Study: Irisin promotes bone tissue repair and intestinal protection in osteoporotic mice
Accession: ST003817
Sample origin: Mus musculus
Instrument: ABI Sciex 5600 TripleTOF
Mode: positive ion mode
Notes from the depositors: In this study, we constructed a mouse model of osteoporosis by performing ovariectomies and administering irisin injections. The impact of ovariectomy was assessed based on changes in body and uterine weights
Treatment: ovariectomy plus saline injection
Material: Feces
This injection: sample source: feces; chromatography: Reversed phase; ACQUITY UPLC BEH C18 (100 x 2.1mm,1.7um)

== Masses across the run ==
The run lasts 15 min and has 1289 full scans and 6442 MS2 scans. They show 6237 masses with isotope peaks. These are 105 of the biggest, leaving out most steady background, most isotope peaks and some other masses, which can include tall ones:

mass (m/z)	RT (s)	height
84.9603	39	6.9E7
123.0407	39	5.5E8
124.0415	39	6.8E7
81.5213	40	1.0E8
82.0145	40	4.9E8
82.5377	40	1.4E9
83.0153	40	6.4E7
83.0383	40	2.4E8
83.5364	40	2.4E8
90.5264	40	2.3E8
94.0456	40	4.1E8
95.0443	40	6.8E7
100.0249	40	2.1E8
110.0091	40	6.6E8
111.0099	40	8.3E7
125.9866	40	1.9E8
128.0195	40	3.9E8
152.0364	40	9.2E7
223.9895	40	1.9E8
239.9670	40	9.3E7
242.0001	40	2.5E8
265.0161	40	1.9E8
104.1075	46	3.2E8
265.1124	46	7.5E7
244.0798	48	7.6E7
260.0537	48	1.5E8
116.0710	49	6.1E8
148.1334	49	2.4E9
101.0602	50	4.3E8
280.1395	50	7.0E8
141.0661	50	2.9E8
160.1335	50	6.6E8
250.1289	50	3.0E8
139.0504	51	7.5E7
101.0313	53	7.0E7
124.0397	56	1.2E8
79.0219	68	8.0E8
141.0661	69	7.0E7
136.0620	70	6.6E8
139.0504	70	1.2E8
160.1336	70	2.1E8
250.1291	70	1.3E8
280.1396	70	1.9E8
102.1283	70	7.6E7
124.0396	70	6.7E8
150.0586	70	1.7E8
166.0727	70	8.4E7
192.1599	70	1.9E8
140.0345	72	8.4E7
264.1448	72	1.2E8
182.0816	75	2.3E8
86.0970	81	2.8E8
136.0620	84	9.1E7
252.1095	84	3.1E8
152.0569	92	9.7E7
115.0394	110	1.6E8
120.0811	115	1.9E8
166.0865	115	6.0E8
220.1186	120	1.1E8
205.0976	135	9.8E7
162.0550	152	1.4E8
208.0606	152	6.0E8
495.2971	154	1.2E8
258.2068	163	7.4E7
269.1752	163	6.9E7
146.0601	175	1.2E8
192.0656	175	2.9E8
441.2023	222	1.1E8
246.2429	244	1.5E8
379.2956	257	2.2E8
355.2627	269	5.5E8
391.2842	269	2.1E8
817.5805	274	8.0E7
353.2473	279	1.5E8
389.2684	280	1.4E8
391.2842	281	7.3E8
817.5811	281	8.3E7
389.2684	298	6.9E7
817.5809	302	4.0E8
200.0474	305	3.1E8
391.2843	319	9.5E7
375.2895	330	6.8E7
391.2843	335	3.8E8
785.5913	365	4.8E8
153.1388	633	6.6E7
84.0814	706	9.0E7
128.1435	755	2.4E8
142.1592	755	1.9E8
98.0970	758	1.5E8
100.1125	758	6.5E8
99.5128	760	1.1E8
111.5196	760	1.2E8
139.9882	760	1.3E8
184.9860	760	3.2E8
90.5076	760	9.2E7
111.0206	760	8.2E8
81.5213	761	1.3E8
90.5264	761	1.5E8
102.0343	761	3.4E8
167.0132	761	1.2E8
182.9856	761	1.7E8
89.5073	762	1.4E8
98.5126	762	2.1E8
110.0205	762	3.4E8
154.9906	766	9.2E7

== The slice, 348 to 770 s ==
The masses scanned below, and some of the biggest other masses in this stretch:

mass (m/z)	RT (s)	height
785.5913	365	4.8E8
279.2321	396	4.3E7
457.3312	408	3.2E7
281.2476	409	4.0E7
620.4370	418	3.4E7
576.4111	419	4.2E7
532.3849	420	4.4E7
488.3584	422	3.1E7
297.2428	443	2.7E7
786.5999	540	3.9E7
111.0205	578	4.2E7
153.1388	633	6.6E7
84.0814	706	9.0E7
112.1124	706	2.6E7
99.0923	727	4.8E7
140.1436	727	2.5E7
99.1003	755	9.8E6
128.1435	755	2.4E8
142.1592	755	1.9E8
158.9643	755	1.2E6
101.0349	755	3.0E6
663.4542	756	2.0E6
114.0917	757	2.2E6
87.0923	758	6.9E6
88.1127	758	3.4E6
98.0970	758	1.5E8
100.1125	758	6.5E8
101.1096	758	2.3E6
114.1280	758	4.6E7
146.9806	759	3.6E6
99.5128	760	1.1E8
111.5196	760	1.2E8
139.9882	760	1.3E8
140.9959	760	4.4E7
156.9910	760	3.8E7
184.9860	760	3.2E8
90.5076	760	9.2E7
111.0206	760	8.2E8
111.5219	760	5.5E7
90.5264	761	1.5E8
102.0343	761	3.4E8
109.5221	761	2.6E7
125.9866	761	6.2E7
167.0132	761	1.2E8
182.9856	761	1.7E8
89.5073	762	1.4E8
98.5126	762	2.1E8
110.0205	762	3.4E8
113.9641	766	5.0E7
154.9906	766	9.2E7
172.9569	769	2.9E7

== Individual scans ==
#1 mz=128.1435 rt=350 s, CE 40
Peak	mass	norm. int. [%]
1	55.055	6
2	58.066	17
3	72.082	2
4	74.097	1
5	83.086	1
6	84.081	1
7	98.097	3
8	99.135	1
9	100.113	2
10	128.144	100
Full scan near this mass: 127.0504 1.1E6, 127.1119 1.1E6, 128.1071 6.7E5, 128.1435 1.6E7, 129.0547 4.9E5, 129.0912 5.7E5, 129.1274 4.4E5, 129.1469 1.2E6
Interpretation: The ion is C8H18N+.
Annotated peaks:
- m/z 128.144 C8H18N+ precursor
- m/z 100.113 C6H14N+ (loss of C2H4)
- m/z 98.097 C6H12N+ (loss of C2H6)
- m/z 84.081 C5H10N+ (loss of C3H8)
- m/z 83.086 C6H11+ (loss of C2H7N)
- m/z 74.097 C4H12N+ (loss of C4H6)
- m/z 72.082 C4H10N+ (loss of C4H8)
- m/z 58.066 C3H8N+ (loss of C5H10)
- m/z 55.055 C4H7+ (loss of C4H11N)

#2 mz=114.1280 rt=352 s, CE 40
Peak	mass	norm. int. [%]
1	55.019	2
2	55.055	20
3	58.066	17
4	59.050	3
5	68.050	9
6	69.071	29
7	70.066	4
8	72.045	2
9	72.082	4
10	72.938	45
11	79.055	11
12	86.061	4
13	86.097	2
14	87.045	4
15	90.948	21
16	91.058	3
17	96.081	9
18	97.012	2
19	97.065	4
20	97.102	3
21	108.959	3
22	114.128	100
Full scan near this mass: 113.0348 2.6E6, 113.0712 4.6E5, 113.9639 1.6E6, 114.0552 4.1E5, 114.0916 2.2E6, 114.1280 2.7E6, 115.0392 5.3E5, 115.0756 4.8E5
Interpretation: Best ion formula, uncertain: C7H16N+. The spectrum may be mixed.

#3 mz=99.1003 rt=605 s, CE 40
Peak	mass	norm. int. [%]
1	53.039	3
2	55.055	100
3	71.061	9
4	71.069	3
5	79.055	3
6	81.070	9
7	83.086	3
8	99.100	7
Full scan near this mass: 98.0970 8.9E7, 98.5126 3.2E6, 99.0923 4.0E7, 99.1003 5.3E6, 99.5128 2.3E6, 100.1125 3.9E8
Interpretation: Formula: undetermined. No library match. The spectrum may be mixed.

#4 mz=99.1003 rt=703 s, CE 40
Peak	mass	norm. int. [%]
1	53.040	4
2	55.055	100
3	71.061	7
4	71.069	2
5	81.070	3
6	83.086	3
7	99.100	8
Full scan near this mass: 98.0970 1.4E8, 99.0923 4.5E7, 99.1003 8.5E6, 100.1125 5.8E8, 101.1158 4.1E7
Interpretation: Formula: undetermined. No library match. The spectrum may be mixed.

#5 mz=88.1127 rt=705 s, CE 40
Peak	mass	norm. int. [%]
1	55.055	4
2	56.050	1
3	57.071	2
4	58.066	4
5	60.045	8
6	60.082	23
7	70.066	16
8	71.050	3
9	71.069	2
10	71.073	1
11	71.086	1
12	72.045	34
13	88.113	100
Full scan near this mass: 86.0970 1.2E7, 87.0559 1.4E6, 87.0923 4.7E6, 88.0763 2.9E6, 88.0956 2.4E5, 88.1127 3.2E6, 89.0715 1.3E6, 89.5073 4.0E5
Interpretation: Best ion formula, uncertain: C5H14N+. This spectrum alone may not be enough to confirm it.

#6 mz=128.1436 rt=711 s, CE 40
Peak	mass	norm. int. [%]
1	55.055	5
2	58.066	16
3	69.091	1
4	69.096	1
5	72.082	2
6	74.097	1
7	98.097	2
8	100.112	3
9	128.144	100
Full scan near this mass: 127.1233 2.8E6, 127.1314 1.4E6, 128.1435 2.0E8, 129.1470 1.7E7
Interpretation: The ion is C8H18N+.
Annotated peaks:
- m/z 128.144 C8H18N+ precursor
- m/z 100.112 C6H14N+ (loss of C2H4)
- m/z 98.097 C6H12N+ (loss of C2H6)
- m/z 74.097 C4H12N+ (loss of C4H6)
- m/z 72.082 C4H10N+ (loss of C4H8)
- m/z 58.066 C3H8N+ (loss of C5H10)
- m/z 55.055 C4H7+ (loss of C4H11N)

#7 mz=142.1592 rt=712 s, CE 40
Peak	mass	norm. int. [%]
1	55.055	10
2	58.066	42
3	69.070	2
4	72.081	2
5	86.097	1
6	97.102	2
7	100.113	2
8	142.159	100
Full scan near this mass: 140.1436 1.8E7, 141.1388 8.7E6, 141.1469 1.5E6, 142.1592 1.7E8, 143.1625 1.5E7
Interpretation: The ion is C9H20N+.
Annotated peaks:
- m/z 142.159 C9H20N+ precursor
- m/z 72.081 C4H10N+ (loss of C5H10)
- m/z 69.070 C5H9+ (loss of C4H11N)
- m/z 58.066 C3H8N+ (loss of C6H12)
- m/z 55.055 C4H7+ (loss of C5H13N)

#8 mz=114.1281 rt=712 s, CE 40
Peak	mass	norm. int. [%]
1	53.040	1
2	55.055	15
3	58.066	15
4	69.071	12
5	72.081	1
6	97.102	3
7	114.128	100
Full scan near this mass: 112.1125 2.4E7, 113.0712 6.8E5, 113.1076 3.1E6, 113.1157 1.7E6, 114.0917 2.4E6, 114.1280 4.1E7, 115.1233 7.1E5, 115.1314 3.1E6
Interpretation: Likely formula C7H15N ([M+H]+, ion C7H16N+).
Annotated peaks:
- m/z 114.128 C7H16N+ precursor
- m/z 97.102 C7H13+ (loss of NH3)
- m/z 72.081 C4H10N+ (loss of C3H6)
- m/z 69.071 C5H9+ (loss of C2H7N)
- m/z 58.066 C3H8N+ (loss of C4H8)
- m/z 55.055 C4H7+ (loss of C3H9N)

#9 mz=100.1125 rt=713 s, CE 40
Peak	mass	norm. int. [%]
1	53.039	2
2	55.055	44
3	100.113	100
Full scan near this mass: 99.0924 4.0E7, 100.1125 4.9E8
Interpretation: The ion is C6H14N+.
Annotated peaks:
- m/z 100.113 C6H14N+ precursor
- m/z 55.055 C4H7+ (loss of C2H7N)
- m/z 53.039 C4H5+

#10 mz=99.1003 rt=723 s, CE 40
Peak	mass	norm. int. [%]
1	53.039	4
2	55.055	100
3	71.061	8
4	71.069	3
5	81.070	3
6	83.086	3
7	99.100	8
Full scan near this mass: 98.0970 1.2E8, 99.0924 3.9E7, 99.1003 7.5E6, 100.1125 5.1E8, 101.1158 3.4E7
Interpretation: Formula: undetermined. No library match. The spectrum may be mixed.

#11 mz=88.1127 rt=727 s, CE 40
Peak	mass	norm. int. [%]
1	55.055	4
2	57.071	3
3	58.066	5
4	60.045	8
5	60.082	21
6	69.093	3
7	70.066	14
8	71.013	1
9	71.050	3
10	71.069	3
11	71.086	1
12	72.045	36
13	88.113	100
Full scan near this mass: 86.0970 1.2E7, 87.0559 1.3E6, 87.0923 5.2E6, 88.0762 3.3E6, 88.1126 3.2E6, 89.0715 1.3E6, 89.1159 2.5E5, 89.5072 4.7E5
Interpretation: Best ion formula, uncertain: C5H14N+. This spectrum alone may not be enough to confirm it. The spectrum may be mixed.

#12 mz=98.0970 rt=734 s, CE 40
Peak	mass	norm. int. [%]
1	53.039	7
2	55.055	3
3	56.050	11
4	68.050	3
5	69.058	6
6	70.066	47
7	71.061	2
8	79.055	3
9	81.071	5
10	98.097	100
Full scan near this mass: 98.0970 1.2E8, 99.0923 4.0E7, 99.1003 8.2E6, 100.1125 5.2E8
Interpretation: This mass peaks at the same time as that of scan 1, which has this ion among its fragments, so it may be a piece broken off in the ion source. Going by this scan only: Likely formula C6H11N ([M+H]+, ion C6H12N+).
Annotated peaks:
- m/z 98.097 C6H12N+ precursor
- m/z 81.071 C6H9+ (loss of NH3)
- m/z 70.066 C4H8N+ (loss of C2H4)
- m/z 68.050 C4H6N+ (loss of C2H6)
- m/z 56.050 C3H6N+ (loss of C3H6)
- m/z 55.055 C4H7+ (loss of C2H5N)
- m/z 53.039 C4H5+ (loss of C2H7N)

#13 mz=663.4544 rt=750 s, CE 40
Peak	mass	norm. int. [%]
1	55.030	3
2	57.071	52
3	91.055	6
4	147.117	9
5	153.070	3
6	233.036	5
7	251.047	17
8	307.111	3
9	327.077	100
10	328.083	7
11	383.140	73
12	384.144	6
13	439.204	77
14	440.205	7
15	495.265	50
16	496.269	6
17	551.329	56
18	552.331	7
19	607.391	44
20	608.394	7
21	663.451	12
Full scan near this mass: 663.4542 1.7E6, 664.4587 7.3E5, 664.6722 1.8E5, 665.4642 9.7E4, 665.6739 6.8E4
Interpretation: The ion is C42H64O4P+. Class: Organic phosphoric acids and derivatives.
Annotated peaks:
- m/z 663.451 C42H64O4P+ precursor
- m/z 607.391 C38H56O4P+ (loss of C4H8)
- m/z 551.329 C34H48O4P+
- m/z 439.204 C26H32O4P+
- m/z 251.047 C12H12O4P+
- m/z 233.036 C12H10O3P+
- m/z 147.117 C11H15+
- m/z 91.055 C7H7+
- m/z 57.071 C4H9+

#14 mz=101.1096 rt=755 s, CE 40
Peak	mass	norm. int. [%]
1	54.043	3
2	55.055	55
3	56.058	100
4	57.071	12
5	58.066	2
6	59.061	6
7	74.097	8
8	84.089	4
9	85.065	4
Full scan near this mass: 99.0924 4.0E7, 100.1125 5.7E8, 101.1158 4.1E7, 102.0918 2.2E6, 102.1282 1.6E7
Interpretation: Low-mass fragments fit 74.097 C4H12N+, 59.061 C2H7N2+, 57.071 C4H9+, 55.055 C4H7+. Formula: undetermined. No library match. The spectrum may be mixed.

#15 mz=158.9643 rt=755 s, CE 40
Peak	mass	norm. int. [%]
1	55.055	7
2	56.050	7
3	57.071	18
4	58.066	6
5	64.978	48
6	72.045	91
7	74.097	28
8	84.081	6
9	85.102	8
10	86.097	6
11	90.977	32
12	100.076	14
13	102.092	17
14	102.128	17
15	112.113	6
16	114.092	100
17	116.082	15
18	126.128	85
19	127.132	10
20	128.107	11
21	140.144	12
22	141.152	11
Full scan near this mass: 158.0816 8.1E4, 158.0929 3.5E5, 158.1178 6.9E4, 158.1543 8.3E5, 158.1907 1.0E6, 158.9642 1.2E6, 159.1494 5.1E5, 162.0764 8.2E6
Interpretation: Formula: undetermined. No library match. The spectrum may be mixed.

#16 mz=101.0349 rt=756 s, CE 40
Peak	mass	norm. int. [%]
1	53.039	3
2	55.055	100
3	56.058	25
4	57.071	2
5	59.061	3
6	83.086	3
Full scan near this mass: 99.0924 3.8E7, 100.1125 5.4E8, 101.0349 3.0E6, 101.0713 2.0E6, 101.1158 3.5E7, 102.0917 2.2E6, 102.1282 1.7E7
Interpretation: Best ion formula, uncertain: C3H5N2O2+. The spectrum may be mixed.

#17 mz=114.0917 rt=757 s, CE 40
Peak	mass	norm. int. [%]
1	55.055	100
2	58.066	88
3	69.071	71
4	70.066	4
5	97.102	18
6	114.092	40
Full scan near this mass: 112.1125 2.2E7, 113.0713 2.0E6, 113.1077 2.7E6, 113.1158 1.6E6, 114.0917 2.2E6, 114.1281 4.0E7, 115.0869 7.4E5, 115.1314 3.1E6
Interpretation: The ion is C6H12NO+.
Chance of each structure for C6H11NO [M+H]+:
- 3,4,4-trimethylazetidin-2-one, CC1C(=O)NC1(C)C (23%)
- Cyclohexanone oxime, ON=C1CCCCC1 (12%)
- 3,3,4-trimethylazetidin-2-one, CC1NC(=O)C1(C)C (6%)
- 4-ethyl-3-methylazetidin-2-one, CCC1NC(=O)C1C (4%)
- none of these (55%)
Annotated peaks:
- m/z 114.092 C6H12NO+ precursor
- m/z 69.071 C5H9+ (loss of CH3NO)
- m/z 58.066 C3H8N+ (loss of C3H4O)
- m/z 55.055 C4H7+ (loss of C2H5NO)

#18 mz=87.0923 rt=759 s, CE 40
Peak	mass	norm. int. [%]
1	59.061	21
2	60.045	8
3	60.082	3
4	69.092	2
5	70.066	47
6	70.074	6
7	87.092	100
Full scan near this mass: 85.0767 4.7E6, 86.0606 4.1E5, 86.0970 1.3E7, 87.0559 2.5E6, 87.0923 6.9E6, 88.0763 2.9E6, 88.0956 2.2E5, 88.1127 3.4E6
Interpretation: Precursor loses NH3 to 70.066, C2H4 to 59.061. Candidate ion formulas, none certain: C4H11N2+, score 0.83. The first would be C4H10N2 as [M+H]+. Under C4H11N2+: peaks explained: 70.066 C4H8N+, 60.082 C3H10N+, 59.061 C2H7N2+. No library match.

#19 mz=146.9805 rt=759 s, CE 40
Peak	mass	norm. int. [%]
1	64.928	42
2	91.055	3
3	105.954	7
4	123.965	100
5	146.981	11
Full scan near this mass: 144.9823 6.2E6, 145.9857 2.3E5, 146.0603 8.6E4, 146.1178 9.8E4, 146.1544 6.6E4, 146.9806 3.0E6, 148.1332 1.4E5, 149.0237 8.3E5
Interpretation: Likely inorganic or metal-containing ion.

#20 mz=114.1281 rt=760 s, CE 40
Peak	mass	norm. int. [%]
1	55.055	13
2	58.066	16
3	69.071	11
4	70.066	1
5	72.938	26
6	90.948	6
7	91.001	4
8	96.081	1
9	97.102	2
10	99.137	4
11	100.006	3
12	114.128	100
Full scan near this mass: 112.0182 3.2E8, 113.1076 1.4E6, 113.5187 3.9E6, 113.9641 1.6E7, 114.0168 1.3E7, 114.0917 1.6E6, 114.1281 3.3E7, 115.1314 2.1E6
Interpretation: Best ion formula, uncertain: C7H16N+. This spectrum alone may not be enough to confirm it. The spectrum may be mixed.

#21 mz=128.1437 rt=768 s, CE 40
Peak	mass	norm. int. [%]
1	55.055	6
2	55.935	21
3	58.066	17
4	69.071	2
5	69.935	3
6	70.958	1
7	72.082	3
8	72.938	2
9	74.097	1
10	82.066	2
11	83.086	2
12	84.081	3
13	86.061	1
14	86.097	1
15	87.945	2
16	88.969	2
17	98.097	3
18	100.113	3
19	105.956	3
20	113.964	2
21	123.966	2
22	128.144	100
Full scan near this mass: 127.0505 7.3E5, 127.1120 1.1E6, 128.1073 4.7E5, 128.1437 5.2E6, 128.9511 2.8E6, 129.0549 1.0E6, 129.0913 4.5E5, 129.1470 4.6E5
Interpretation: The ion is C8H18N+. A better scan would help confirm this.
Annotated peaks:
- m/z 128.144 C8H18N+ precursor
- m/z 100.113 C6H14N+ (loss of C2H4)
- m/z 98.097 C6H12N+ (loss of C2H6)
- m/z 86.097 C5H12N+ (loss of C3H6)
- m/z 84.081 C5H10N+ (loss of C3H8)
- m/z 83.086 C6H11+ (loss of C2H7N)
- m/z 74.097 C4H12N+ (loss of C4H6)
- m/z 72.082 C4H10N+ (loss of C4H8)
- m/z 69.071 C5H9+ (loss of C3H9N)
- m/z 58.066 C3H8N+ (loss of C5H10)
- m/z 55.055 C4H7+ (loss of C4H11N)

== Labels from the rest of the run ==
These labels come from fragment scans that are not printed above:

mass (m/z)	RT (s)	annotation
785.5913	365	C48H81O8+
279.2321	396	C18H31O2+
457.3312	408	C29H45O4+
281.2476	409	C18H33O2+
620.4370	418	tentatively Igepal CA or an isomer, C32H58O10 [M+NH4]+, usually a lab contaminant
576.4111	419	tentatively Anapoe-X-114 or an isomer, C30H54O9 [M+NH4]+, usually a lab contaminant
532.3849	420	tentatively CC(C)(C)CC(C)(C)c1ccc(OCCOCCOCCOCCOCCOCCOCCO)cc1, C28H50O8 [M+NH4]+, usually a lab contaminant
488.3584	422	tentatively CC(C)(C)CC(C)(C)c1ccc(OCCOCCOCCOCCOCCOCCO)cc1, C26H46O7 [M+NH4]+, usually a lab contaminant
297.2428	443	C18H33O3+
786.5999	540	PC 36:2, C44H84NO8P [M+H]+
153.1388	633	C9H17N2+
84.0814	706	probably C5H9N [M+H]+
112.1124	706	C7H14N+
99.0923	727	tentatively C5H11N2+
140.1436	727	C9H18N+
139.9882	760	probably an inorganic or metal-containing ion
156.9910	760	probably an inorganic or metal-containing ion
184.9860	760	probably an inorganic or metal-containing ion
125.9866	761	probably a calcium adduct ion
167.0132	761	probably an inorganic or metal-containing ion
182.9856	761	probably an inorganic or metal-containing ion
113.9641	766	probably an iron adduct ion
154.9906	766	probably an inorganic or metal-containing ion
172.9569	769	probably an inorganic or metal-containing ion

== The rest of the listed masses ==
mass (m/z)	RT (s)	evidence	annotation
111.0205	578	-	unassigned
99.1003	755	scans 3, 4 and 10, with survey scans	probably an isotope peak of 98.0970
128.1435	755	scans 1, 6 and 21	C8H18N+
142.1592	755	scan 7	C9H20N+
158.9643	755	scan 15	unassigned
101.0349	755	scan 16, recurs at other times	tentatively C3H5N2O2+ (the spectrum may be mixed) (perhaps background, or a peak's tail)
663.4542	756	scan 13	C42H64O4P+
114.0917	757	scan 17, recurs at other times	C6H12NO+ (perhaps background, or a peak's tail)
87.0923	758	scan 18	unassigned
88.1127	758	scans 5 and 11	tentatively C5H14N+
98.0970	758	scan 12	probably C6H11N [M+H]+
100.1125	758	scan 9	C6H14N+
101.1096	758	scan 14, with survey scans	probably an isotope peak of 100.1125
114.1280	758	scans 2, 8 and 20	probably C7H15N [M+H]+
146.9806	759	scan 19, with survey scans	probably an isotope peak of 144.9824
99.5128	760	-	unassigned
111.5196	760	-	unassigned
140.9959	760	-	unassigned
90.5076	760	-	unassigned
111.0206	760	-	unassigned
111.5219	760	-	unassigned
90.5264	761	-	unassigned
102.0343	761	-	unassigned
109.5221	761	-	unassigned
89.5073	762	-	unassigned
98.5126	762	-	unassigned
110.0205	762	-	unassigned